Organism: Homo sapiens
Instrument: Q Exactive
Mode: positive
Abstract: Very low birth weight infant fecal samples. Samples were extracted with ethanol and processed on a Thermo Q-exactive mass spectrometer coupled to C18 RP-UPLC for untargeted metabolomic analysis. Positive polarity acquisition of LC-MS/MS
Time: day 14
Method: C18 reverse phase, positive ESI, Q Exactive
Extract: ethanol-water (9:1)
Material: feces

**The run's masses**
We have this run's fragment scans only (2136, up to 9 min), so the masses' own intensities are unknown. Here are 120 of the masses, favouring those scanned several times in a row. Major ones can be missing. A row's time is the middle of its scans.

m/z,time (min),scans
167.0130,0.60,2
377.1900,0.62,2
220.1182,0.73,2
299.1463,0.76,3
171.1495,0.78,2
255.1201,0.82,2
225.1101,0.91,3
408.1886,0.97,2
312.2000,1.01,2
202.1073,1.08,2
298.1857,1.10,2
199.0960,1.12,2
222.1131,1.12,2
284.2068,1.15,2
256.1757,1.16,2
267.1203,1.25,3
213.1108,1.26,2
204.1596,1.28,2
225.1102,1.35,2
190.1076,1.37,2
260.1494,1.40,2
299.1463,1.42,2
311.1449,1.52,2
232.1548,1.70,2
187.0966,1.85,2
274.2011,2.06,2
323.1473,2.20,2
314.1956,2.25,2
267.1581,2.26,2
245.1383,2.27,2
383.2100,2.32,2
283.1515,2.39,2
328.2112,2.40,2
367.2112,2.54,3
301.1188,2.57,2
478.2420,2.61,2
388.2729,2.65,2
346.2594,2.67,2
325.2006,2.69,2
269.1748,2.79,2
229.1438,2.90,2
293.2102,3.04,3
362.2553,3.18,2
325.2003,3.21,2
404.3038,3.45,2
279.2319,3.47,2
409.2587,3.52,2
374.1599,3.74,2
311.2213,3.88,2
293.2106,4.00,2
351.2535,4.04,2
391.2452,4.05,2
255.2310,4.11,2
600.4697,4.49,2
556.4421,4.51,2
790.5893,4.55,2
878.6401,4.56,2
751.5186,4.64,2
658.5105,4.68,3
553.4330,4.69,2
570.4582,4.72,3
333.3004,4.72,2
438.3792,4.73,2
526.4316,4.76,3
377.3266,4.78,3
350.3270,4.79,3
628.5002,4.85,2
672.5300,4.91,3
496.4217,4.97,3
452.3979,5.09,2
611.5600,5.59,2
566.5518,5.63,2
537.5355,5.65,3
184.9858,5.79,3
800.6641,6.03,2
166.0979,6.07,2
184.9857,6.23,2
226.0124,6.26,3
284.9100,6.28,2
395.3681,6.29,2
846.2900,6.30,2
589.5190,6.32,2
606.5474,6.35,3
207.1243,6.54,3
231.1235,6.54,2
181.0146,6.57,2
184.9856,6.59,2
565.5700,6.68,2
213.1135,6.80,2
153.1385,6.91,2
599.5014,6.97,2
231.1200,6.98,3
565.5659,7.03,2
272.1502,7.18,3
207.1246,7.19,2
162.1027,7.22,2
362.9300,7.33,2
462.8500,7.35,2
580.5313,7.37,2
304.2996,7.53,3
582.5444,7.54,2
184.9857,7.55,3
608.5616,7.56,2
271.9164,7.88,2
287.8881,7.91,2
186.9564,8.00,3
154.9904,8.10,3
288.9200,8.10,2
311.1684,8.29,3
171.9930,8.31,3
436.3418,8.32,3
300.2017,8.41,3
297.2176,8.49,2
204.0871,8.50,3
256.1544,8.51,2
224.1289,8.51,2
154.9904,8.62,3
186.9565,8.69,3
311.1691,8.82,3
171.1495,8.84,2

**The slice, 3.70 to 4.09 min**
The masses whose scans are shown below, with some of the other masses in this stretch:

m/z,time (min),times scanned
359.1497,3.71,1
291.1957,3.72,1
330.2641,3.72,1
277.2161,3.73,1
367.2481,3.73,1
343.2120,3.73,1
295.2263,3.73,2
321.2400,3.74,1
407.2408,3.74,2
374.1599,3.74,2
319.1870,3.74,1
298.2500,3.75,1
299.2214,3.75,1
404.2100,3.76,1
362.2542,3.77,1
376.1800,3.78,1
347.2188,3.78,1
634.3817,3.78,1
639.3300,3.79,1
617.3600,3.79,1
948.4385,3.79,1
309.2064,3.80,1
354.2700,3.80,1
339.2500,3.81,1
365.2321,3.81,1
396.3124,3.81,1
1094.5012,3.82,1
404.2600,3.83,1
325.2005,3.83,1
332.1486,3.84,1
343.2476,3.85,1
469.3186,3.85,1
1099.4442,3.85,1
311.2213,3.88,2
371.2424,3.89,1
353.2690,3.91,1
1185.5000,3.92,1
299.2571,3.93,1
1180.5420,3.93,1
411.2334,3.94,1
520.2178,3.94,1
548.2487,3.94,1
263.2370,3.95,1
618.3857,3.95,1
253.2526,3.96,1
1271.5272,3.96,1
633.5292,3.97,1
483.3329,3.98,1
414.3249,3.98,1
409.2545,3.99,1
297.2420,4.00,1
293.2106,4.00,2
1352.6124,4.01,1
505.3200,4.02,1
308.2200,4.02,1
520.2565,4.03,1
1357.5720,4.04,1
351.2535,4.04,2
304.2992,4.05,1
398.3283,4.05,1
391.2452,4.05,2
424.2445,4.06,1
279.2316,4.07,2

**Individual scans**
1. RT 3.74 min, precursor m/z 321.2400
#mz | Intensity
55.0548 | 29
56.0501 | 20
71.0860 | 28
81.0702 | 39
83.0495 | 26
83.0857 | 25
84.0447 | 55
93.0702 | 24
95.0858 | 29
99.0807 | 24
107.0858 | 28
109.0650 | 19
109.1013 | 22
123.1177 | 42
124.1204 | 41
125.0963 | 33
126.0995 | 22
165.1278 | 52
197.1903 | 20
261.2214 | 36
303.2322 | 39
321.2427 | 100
C20H33O3+; most likely C20H32O3 as [M+H]+. No structure assigned.
Peak formulas, by exact mass:
55.0548 = C4H7+
71.0860 = C5H11+
81.0702 = C6H9+
83.0495 = C5H7O+
83.0857 = C6H11+
93.0702 = C7H9+
95.0858 = C7H11+
99.0807 = C6H11O+
107.0858 = C8H11+
109.0650 = C7H9O+
109.1013 = C8H13+
123.1177 = C9H15+
125.0963 = C8H13O+
165.1278 = C11H17O+
197.1903 = C13H25O+
261.2214 = C18H29O+
303.2322 = C20H31O2+
321.2427 = C20H33O3+ precursor

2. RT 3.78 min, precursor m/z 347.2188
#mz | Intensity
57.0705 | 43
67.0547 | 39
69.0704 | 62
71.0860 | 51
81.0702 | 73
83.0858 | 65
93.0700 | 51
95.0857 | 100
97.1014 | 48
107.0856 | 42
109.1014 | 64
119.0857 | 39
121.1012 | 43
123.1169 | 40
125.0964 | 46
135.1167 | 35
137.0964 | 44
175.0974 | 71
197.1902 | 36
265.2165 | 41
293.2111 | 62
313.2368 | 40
C19H32NaO4+; most likely C19H32O4 as [M+Na]+. No structure assigned. A better scan would help confirm this.
Peak formulas, by exact mass:
57.0705 = C4H9+
67.0547 = C5H7+
69.0704 = C5H9+
71.0860 = C5H11+
81.0702 = C6H9+
83.0858 = C6H11+
93.0700 = C7H9+
95.0857 = C7H11+
97.1014 = C7H13+
107.0856 = C8H11+
109.1014 = C8H13+
119.0857 = C9H11+
121.1012 = C9H13+
123.1169 = C9H15+
125.0964 = C8H13O+
135.1167 = C10H15+
137.0964 = C9H13O+
175.0974 = C8H15O4+
197.1902 = C13H25O+
265.2165 = C17H29O2+
293.2111 = C18H29O3+

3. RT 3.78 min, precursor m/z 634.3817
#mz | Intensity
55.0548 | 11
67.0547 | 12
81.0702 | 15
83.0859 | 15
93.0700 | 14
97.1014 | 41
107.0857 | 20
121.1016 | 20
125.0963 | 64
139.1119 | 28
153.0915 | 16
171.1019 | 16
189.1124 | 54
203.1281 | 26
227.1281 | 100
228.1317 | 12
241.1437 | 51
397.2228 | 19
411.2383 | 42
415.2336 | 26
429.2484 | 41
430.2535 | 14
Best ion formula, uncertain: C31H56NO12+.
Peak formulas, by exact mass:
55.0548 = C4H7+
67.0547 = C5H7+
81.0702 = C6H9+
83.0859 = C6H11+
93.0700 = C7H9+
97.1014 = C7H13+
107.0857 = C8H11+
121.1016 = C9H13+
125.0963 = C8H13O+
139.1119 = C9H15O+
153.0915 = C9H13O2+
171.1019 = C9H15O3+
189.1124 = C9H17O4+
203.1281 = C10H19O4+
227.1281 = C12H19O4+
241.1437 = C13H21O4+
397.2228 = C21H33O7+
411.2383 = C22H35O7+
415.2336 = C21H35O8+
429.2484 = C22H37O8+

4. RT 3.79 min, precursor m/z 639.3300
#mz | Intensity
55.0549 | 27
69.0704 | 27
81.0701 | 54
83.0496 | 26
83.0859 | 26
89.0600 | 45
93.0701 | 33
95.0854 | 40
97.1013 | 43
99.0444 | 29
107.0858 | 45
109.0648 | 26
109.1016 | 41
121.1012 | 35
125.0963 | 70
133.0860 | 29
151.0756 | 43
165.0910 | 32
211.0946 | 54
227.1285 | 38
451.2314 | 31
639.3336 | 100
Best ion formula, uncertain: C31H52NaO12+.
Peak formulas, by exact mass:
55.0549 = C4H7+
69.0704 = C5H9+
81.0701 = C6H9+
83.0496 = C5H7O+
83.0859 = C6H11+
89.0600 = C4H9O2+
93.0701 = C7H9+
95.0854 = C7H11+
97.1013 = C7H13+
99.0444 = C5H7O2+
107.0858 = C8H11+
109.0648 = C7H9O+
109.1016 = C8H13+
121.1012 = C9H13+
125.0963 = C8H13O+
133.0860 = C6H13O3+
151.0756 = C9H11O2+
165.0910 = C10H13O2+
211.0946 = C9H16NaO4+
227.1285 = C12H19O4+
639.3336 = C31H52NaO12+ precursor

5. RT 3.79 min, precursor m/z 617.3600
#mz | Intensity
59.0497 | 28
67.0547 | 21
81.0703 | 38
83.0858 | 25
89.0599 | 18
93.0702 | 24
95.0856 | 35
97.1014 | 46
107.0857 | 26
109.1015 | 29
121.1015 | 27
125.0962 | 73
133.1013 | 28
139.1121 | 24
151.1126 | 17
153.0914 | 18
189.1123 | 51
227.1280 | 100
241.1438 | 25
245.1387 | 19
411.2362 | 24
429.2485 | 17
Ranked ion formulas (unconfirmed): C35H54O7P+ 0.17. Small ions: 151.1126 C10H15O+, 133.1013 C10H13+, 121.1015 C9H13+, 109.1015 C8H13+, 107.0857 C8H11+, 97.1014 C7H13+, 95.0856 C7H11+, 93.0702 C7H9+, 89.0599 C4H9O2+, 83.0858 C6H11+, 81.0703 C6H9+, 67.0547 C5H7+, 59.0497 C3H7O+. Often a marker: 89.0599 (polyethylene glycol unit); isomers are possible.

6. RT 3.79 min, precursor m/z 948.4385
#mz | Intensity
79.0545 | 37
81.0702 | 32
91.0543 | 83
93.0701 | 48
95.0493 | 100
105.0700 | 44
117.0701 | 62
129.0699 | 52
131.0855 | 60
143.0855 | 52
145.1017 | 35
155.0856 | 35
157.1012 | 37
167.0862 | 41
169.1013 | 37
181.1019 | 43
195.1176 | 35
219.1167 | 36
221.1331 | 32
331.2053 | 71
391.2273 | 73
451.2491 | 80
Small ions: 169.1013 C13H13+, 157.1012 C12H13+, 155.0856 C12H11+, 145.1017 C11H13+, 143.0855 C11H11+, 131.0855 C10H11+, 129.0699 C10H9+, 117.0701 C9H9+, 105.0700 C8H9+, 93.0701 C7H9+, 91.0543 C7H7+, 81.0702 C6H9+, 79.0545 C6H7+. Often a marker: 91.0543 (benzyl or tropylium); isomers are possible.

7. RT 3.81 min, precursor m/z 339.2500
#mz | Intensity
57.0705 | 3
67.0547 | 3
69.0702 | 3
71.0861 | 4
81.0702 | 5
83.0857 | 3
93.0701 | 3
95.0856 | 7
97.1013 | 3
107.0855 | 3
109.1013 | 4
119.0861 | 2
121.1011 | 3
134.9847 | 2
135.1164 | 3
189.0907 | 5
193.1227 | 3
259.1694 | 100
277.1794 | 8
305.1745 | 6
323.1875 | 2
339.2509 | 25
Best ion formula, uncertain: C18H36NaO4+. This ion alone may not settle the call.

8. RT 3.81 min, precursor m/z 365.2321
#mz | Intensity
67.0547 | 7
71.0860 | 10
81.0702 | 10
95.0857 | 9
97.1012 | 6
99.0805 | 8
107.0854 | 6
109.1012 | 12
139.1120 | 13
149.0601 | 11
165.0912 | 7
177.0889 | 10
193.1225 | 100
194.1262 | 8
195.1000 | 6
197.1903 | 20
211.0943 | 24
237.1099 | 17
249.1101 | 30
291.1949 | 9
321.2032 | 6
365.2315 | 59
Best ion formula, uncertain: C19H34NaO5+. This ion alone may not settle the call.
Peak formulas, by exact mass:
67.0547 = C5H7+
71.0860 = C5H11+
81.0702 = C6H9+
95.0857 = C7H11+
97.1012 = C7H13+
99.0805 = C6H11O+
107.0854 = C8H11+
109.1012 = C8H13+
139.1120 = C9H15O+
149.0601 = C9H9O2+
165.0912 = C10H13O2+
177.0889 = C9H14NaO2+
193.1225 = C12H17O2+
195.1000 = C9H16NaO3+
197.1903 = C13H25O+
211.0943 = C9H16NaO4+
237.1099 = C11H18NaO4+
249.1101 = C12H18NaO4+
321.2032 = C17H30NaO4+
365.2315 = C19H34NaO5+ precursor

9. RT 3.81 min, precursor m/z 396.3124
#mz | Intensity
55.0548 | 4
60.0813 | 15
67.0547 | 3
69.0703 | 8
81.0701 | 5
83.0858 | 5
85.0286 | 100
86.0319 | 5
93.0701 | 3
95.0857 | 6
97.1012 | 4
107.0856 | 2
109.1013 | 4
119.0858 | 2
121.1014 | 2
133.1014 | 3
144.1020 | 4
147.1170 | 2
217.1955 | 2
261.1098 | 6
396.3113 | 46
Composition C23H42NO4+; not identified further. Likely class: Fatty Acyls.
Peak formulas, by exact mass:
60.0813 = C3H10N+
69.0703 = C5H9+
81.0701 = C6H9+
83.0858 = C6H11+
85.0286 = C4H5O2+
95.0857 = C7H11+
109.1013 = C8H13+
144.1020 = C7H14NO2+
396.3113 = C23H42NO4+ precursor

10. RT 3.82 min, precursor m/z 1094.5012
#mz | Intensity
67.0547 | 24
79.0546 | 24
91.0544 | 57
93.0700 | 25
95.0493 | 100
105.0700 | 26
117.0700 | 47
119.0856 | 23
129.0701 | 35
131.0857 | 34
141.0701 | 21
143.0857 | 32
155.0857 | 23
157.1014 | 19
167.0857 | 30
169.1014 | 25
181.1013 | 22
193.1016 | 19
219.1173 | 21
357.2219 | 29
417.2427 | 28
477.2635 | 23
Small ions: 169.1014 C13H13+, 157.1014 C12H13+, 155.0857 C12H11+, 143.0857 C11H11+, 141.0701 C11H9+, 131.0857 C10H11+, 129.0701 C10H9+, 119.0856 C9H11+, 117.0700 C9H9+, 105.0700 C8H9+, 93.0700 C7H9+, 91.0544 C7H7+, 79.0546 C6H7+, 67.0547 C5H7+. Often a marker: 91.0544 (benzyl or tropylium); isomers are possible.

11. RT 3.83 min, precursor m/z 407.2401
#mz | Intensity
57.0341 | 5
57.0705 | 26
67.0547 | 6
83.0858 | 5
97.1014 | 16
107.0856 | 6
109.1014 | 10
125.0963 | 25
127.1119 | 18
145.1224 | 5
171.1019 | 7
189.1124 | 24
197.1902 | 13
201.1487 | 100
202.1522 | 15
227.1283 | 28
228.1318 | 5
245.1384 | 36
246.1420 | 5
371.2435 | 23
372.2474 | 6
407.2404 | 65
Best ion formula, uncertain: C21H36NaO6+. This ion alone may not settle the call.
Peak formulas, by exact mass:
57.0341 = C3H5O+
57.0705 = C4H9+
67.0547 = C5H7+
83.0858 = C6H11+
97.1014 = C7H13+
107.0856 = C8H11+
109.1014 = C8H13+
125.0963 = C8H13O+
127.1119 = C8H15O+
145.1224 = C8H17O2+
171.1019 = C9H15O3+
189.1124 = C9H17O4+
197.1902 = C13H25O+
201.1487 = C11H21O3+
227.1283 = C12H19O4+
245.1384 = C12H21O5+
371.2435 = C20H35O6+
407.2404 = C21H36NaO6+ precursor

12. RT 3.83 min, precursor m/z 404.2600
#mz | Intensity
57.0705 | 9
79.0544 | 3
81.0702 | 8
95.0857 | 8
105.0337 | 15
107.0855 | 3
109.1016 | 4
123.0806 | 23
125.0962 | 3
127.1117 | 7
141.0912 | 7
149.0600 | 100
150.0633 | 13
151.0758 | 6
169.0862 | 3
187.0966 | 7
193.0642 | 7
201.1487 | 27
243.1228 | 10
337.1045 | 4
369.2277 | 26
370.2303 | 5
Small ions: 95.0857 C7H11+, 81.0702 C6H9+, 57.0705 C4H9+.

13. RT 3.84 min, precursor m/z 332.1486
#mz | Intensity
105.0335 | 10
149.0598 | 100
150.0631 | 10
[M+NH4]+ of C18H18O5; best candidate, uncertain: Diethylene glycol dibenzoate, O=C(OCCOCCOC(=O)c1ccccc1)c1ccccc1. Likely class: Benzene and substituted derivatives.
Ranked candidates for C18H18O5 [M+NH4]+:
Diethylene glycol dibenzoate, O=C(OCCOCCOC(=O)c1ccccc1)c1ccccc1 0.70
other 0.30
Peak formulas, by exact mass:
105.0335 = C7H5O+
149.0598 = C9H9O2+

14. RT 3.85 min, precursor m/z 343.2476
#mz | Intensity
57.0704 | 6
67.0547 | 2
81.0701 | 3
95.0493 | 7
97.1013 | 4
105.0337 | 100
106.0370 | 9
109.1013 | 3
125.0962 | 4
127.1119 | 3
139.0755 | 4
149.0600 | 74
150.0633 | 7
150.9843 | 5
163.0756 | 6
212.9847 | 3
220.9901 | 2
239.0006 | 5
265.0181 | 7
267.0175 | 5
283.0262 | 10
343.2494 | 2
C19H35O5+; most likely C19H34O5 as [M+H]+. No structure assigned. A better scan would help confirm this.
Peak formulas, by exact mass:
57.0704 = C4H9+
95.0493 = C6H7O+
105.0337 = C7H5O+
125.0962 = C8H13O+
139.0755 = C8H11O2+
149.0600 = C9H9O2+
163.0756 = C10H11O2+
343.2494 = C19H35O5+ precursor

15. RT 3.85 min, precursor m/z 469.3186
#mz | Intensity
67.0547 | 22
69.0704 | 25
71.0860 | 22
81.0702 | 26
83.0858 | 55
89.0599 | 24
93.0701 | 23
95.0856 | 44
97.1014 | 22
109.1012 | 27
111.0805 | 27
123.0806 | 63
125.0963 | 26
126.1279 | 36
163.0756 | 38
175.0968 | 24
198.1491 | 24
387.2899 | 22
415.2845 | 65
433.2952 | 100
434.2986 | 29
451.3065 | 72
C23H49O7S+; most likely C23H48O7S as [M+H]+. No structure assigned. A better scan would help confirm this.
Ranked candidates for C23H48O7S [M+H]+:
OCCOCCOCCOCCOCCOCCOCCCCCCCCCCCS 0.30
CCCCCCCCCCC(S)OCCOCCOCCOCCOCCOCCO 0.03
other 0.67
Peak formulas, by exact mass:
67.0547 = C5H7+
69.0704 = C5H9+
71.0860 = C5H11+
81.0702 = C6H9+
83.0858 = C6H11+
89.0599 = C4H9O2+
93.0701 = C7H9+
95.0856 = C7H11+
97.1014 = C7H13+
109.1012 = C8H13+
111.0805 = C7H11O+
123.0806 = C8H11O+
125.0963 = C8H13O+
163.0756 = C10H11O2+
175.0968 = C8H15O4+
451.3065 = C23H47O6S+

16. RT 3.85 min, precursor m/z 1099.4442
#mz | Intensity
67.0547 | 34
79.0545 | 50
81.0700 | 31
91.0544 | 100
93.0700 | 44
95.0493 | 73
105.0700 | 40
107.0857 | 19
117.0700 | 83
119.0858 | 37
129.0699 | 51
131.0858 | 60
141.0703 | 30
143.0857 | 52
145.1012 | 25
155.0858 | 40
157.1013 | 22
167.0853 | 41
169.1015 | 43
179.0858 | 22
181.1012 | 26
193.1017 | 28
Small ions: 169.1015 C13H13+, 157.1013 C12H13+, 155.0858 C12H11+, 145.1012 C11H13+, 143.0857 C11H11+, 141.0703 C11H9+, 131.0858 C10H11+, 129.0699 C10H9+, 119.0858 C9H11+, 117.0700 C9H9+, 107.0857 C8H11+, 105.0700 C8H9+, 93.0700 C7H9+, 91.0544 C7H7+, 81.0700 C6H9+, 79.0545 C6H7+, 67.0547 C5H7+. Often a marker: 91.0544 (benzyl or tropylium); isomers are possible.

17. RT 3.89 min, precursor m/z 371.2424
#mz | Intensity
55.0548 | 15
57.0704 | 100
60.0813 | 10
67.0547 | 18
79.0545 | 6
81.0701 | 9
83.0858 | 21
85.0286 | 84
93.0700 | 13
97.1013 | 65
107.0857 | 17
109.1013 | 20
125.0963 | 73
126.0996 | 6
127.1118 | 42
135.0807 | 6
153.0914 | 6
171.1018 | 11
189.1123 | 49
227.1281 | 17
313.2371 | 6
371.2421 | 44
Best ion formula, uncertain: C20H35O6+.
Peak formulas, by exact mass:
55.0548 = C4H7+
57.0704 = C4H9+
67.0547 = C5H7+
79.0545 = C6H7+
81.0701 = C6H9+
83.0858 = C6H11+
85.0286 = C4H5O2+
93.0700 = C7H9+
97.1013 = C7H13+
107.0857 = C8H11+
109.1013 = C8H13+
125.0963 = C8H13O+
127.1118 = C8H15O+
135.0807 = C9H11O+
153.0914 = C9H13O2+
171.1018 = C9H15O3+
189.1123 = C9H17O4+
227.1281 = C12H19O4+
313.2371 = C18H33O4+
371.2421 = C20H35O6+ precursor

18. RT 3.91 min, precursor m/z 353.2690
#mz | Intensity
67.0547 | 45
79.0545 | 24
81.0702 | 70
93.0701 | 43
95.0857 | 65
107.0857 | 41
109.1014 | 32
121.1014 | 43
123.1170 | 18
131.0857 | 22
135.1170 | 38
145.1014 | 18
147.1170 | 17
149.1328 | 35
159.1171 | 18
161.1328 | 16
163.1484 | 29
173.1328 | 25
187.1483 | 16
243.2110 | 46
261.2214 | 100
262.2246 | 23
Tentatively the lipid MG 18:3 (C21H36O4, [M+H]+).
Peak formulas, by exact mass:
67.0547 = C5H7+
79.0545 = C6H7+
81.0702 = C6H9+
93.0701 = C7H9+
95.0857 = C7H11+
107.0857 = C8H11+
109.1014 = C8H13+
121.1014 = C9H13+
123.1170 = C9H15+
131.0857 = C10H11+
135.1170 = C10H15+
145.1014 = C11H13+
147.1170 = C11H15+
149.1328 = C11H17+
159.1171 = C12H15+
161.1328 = C12H17+
163.1484 = C12H19+
173.1328 = C13H17+
187.1483 = C14H19+
243.2110 = C18H27+
261.2214 = C18H29O+

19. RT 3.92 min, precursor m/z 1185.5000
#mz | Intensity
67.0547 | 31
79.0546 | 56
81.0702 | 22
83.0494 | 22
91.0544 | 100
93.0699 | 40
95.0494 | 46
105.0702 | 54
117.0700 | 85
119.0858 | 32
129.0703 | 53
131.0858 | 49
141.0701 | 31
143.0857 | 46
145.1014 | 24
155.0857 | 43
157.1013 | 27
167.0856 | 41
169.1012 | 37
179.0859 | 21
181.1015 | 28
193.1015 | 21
Small ions: 169.1012 C13H13+, 157.1013 C12H13+, 155.0857 C12H11+, 145.1014 C11H13+, 143.0857 C11H11+, 141.0701 C11H9+, 131.0858 C10H11+, 129.0703 C10H9+, 119.0858 C9H11+, 117.0700 C9H9+, 105.0702 C8H9+, 93.0699 C7H9+, 91.0544 C7H7+, 81.0702 C6H9+, 79.0546 C6H7+, 67.0547 C5H7+. Often a marker: 91.0544 (benzyl or tropylium); isomers are possible.

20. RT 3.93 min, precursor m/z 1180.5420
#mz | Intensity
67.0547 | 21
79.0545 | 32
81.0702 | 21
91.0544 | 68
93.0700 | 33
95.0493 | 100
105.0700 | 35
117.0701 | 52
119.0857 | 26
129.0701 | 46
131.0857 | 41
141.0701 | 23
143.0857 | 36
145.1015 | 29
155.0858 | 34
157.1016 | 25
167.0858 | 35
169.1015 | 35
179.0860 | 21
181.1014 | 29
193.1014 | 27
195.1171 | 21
Small ions: 169.1015 C13H13+, 157.1016 C12H13+, 155.0858 C12H11+, 145.1015 C11H13+, 143.0857 C11H11+, 141.0701 C11H9+, 131.0857 C10H11+, 129.0701 C10H9+, 119.0857 C9H11+, 117.0701 C9H9+, 105.0700 C8H9+, 93.0700 C7H9+, 91.0544 C7H7+, 81.0702 C6H9+, 79.0545 C6H7+, 67.0547 C5H7+. Often a marker: 91.0544 (benzyl or tropylium); isomers are possible.

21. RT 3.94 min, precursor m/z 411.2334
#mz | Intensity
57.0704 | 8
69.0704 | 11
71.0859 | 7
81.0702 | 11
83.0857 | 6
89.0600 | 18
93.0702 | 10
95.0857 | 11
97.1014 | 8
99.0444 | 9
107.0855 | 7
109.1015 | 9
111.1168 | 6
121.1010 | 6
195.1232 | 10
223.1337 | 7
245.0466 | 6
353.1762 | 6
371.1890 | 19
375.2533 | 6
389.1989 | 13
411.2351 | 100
Best ion formula, uncertain: C20H36NaO7+. A better scan would help confirm this.
Peak formulas, by exact mass:
57.0704 = C4H9+
69.0704 = C5H9+
71.0859 = C5H11+
81.0702 = C6H9+
83.0857 = C6H11+
89.0600 = C4H9O2+
93.0702 = C7H9+
95.0857 = C7H11+
97.1014 = C7H13+
99.0444 = C5H7O2+
107.0855 = C8H11+
109.1015 = C8H13+
111.1168 = C8H15+
121.1010 = C9H13+
195.1232 = C8H19O5+
223.1337 = C13H19O3+
411.2351 = C20H36NaO7+ precursor

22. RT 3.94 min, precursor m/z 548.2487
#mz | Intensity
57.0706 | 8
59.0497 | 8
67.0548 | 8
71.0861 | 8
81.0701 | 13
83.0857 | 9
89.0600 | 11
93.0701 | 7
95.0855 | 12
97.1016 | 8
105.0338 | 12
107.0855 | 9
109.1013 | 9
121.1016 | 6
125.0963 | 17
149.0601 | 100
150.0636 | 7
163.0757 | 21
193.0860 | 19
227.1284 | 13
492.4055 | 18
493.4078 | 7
Best ion formula, uncertain: C28H38NO10+.
Peak formulas, by exact mass:
57.0706 = C4H9+
59.0497 = C3H7O+
67.0548 = C5H7+
71.0861 = C5H11+
81.0701 = C6H9+
83.0857 = C6H11+
89.0600 = C4H9O2+
93.0701 = C7H9+
95.0855 = C7H11+
97.1016 = C7H13+
105.0338 = C7H5O+
107.0855 = C8H11+
109.1013 = C8H13+
121.1016 = C9H13+
125.0963 = C8H13O+
149.0601 = C9H9O2+
163.0757 = C10H11O2+
193.0860 = C11H13O3+
227.1284 = C12H19O4+

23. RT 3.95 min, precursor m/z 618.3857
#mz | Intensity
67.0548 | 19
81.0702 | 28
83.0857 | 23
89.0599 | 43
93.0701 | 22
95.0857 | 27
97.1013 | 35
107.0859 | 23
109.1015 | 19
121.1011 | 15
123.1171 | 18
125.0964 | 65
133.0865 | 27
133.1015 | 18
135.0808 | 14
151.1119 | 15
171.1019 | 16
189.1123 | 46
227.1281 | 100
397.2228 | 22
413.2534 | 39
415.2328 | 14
Best ion formula, uncertain: C31H56NO11+.
Peak formulas, by exact mass:
67.0548 = C5H7+
81.0702 = C6H9+
83.0857 = C6H11+
89.0599 = C4H9O2+
93.0701 = C7H9+
95.0857 = C7H11+
97.1013 = C7H13+
107.0859 = C8H11+
109.1015 = C8H13+
121.1011 = C9H13+
123.1171 = C9H15+
125.0964 = C8H13O+
133.0865 = C6H13O3+
133.1015 = C10H13+
135.0808 = C9H11O+
151.1119 = C10H15O+
171.1019 = C9H15O3+
189.1123 = C9H17O4+
227.1281 = C12H19O4+
397.2228 = C21H33O7+
413.2534 = C22H37O7+
415.2328 = C21H35O8+

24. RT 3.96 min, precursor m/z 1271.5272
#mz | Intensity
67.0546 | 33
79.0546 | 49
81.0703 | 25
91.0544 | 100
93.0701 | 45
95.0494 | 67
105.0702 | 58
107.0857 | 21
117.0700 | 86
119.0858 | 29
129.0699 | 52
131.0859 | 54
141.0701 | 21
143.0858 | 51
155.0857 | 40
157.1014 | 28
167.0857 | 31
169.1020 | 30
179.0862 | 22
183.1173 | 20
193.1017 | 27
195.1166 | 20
Small ions: 169.1020 C13H13+, 157.1014 C12H13+, 155.0857 C12H11+, 143.0858 C11H11+, 141.0701 C11H9+, 131.0859 C10H11+, 129.0699 C10H9+, 119.0858 C9H11+, 117.0700 C9H9+, 107.0857 C8H11+, 105.0702 C8H9+, 93.0701 C7H9+, 91.0544 C7H7+, 81.0703 C6H9+, 79.0546 C6H7+, 67.0546 C5H7+. Often a marker: 91.0544 (benzyl or tropylium); isomers are possible.

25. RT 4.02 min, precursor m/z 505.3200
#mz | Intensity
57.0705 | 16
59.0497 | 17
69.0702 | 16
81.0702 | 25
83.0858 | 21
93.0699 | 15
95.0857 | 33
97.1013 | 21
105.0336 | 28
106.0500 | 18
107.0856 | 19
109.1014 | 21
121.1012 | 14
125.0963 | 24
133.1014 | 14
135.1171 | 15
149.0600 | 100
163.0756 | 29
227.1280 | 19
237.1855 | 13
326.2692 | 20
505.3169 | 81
Small ions: 135.1171 C10H15+, 133.1014 C10H13+, 121.1012 C9H13+, 109.1014 C8H13+, 107.0856 C8H11+, 106.0500 C3H8NO3+, 97.1013 C7H13+, 95.0857 C7H11+, 93.0699 C7H9+, 83.0858 C6H11+, 81.0702 C6H9+, 69.0702 C5H9+, 59.0497 C3H7O+, 57.0705 C4H9+.

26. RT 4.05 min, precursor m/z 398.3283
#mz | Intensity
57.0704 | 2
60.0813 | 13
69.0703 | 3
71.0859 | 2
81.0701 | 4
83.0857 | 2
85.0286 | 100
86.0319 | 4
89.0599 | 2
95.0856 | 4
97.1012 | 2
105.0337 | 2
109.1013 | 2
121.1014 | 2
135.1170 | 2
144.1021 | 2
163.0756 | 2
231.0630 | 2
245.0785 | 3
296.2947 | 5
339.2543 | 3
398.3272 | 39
Level 3: CAR 16:1 | C23H43NO4 | [M+H]+.
Peak formulas, by exact mass:
60.0813 = C3H10N+
85.0286 = C4H5O2+
296.2947 = C19H38NO+
398.3272 = C23H44NO4+ precursor

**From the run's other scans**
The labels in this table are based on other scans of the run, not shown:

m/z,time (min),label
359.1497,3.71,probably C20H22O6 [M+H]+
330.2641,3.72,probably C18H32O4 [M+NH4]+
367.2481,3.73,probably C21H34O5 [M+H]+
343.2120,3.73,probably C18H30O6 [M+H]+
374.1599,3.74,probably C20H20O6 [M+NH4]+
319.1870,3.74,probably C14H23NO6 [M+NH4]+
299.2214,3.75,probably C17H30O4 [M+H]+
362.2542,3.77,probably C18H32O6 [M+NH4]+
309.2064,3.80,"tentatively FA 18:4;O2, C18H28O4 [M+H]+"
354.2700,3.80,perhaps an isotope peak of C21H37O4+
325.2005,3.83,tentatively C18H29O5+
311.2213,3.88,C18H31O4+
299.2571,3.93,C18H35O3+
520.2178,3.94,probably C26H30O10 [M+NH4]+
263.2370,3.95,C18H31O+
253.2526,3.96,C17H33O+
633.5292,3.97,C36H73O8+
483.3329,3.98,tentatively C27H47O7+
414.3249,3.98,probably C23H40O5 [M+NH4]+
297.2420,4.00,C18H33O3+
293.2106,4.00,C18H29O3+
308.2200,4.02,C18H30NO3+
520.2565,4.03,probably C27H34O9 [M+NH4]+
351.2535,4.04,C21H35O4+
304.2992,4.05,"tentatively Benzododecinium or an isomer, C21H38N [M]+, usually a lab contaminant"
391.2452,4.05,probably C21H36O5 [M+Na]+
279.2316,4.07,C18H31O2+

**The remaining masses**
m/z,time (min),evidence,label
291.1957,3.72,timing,probably [M+H-H2O]+ of the molecule that gives 309.2064 (tentatively FA 18:4;O2)
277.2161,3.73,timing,probably [M+H-2H2O]+ of the molecule that gives 330.2641 (C18H32O4)
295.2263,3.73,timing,probably [M+H-H2O]+ of the molecule that gives 330.2641 (C18H32O4)
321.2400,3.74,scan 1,probably C20H32O3 [M+H]+
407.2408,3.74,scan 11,tentatively C21H36NaO6+
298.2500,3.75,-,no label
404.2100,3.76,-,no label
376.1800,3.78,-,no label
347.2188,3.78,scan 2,probably C19H32O4 [M+Na]+
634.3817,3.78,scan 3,tentatively C31H56NO12+
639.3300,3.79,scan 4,tentatively C31H52NaO12+
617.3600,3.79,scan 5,no label
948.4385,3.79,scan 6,no label
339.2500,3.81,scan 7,tentatively C18H36NaO4+
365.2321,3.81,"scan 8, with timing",probably [M+Na]+ of the molecule that gives 343.2476 (C19H34O5)
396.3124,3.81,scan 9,C23H42NO4+
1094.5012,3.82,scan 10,no label
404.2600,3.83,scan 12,no label
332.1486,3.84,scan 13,"tentatively Diethylene glycol dibenzoate, C18H18O5 [M+NH4]+, usually a lab contaminant"
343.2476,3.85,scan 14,probably C19H34O5 [M+H]+
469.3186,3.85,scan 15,probably C23H48O7S [M+H]+
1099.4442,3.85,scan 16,no label
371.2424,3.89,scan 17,tentatively C20H35O6+
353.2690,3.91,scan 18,"tentatively MG 18:3, C21H36O4 [M+H]+"
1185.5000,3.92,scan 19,no label
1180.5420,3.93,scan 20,no label
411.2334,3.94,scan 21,tentatively C20H36NaO7+
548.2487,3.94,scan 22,tentatively C28H38NO10+
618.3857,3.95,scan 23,tentatively C31H56NO11+
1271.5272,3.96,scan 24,no label
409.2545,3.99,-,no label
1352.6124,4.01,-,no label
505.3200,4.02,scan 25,no label
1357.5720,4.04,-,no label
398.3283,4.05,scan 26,"CAR 16:1, C23H43NO4 [M+H]+"
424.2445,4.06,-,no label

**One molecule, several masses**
- At 3.72 min, 3 masses probably come from one molecule, C18H32O4: 330.2641 [M+NH4]+, 295.2263 [M+H-H2O]+ and 277.2161 [M+H-2H2O]+.
- At 3.80 min, 2 masses probably come from one molecule, tentatively FA 18:4;O2 (C18H28O4): 309.2064 [M+H]+ and 291.1957 [M+H-H2O]+.
- At 3.85 min, 2 masses probably come from one molecule, C19H34O5: 343.2476 [M+H]+ and 365.2321 [M+Na]+.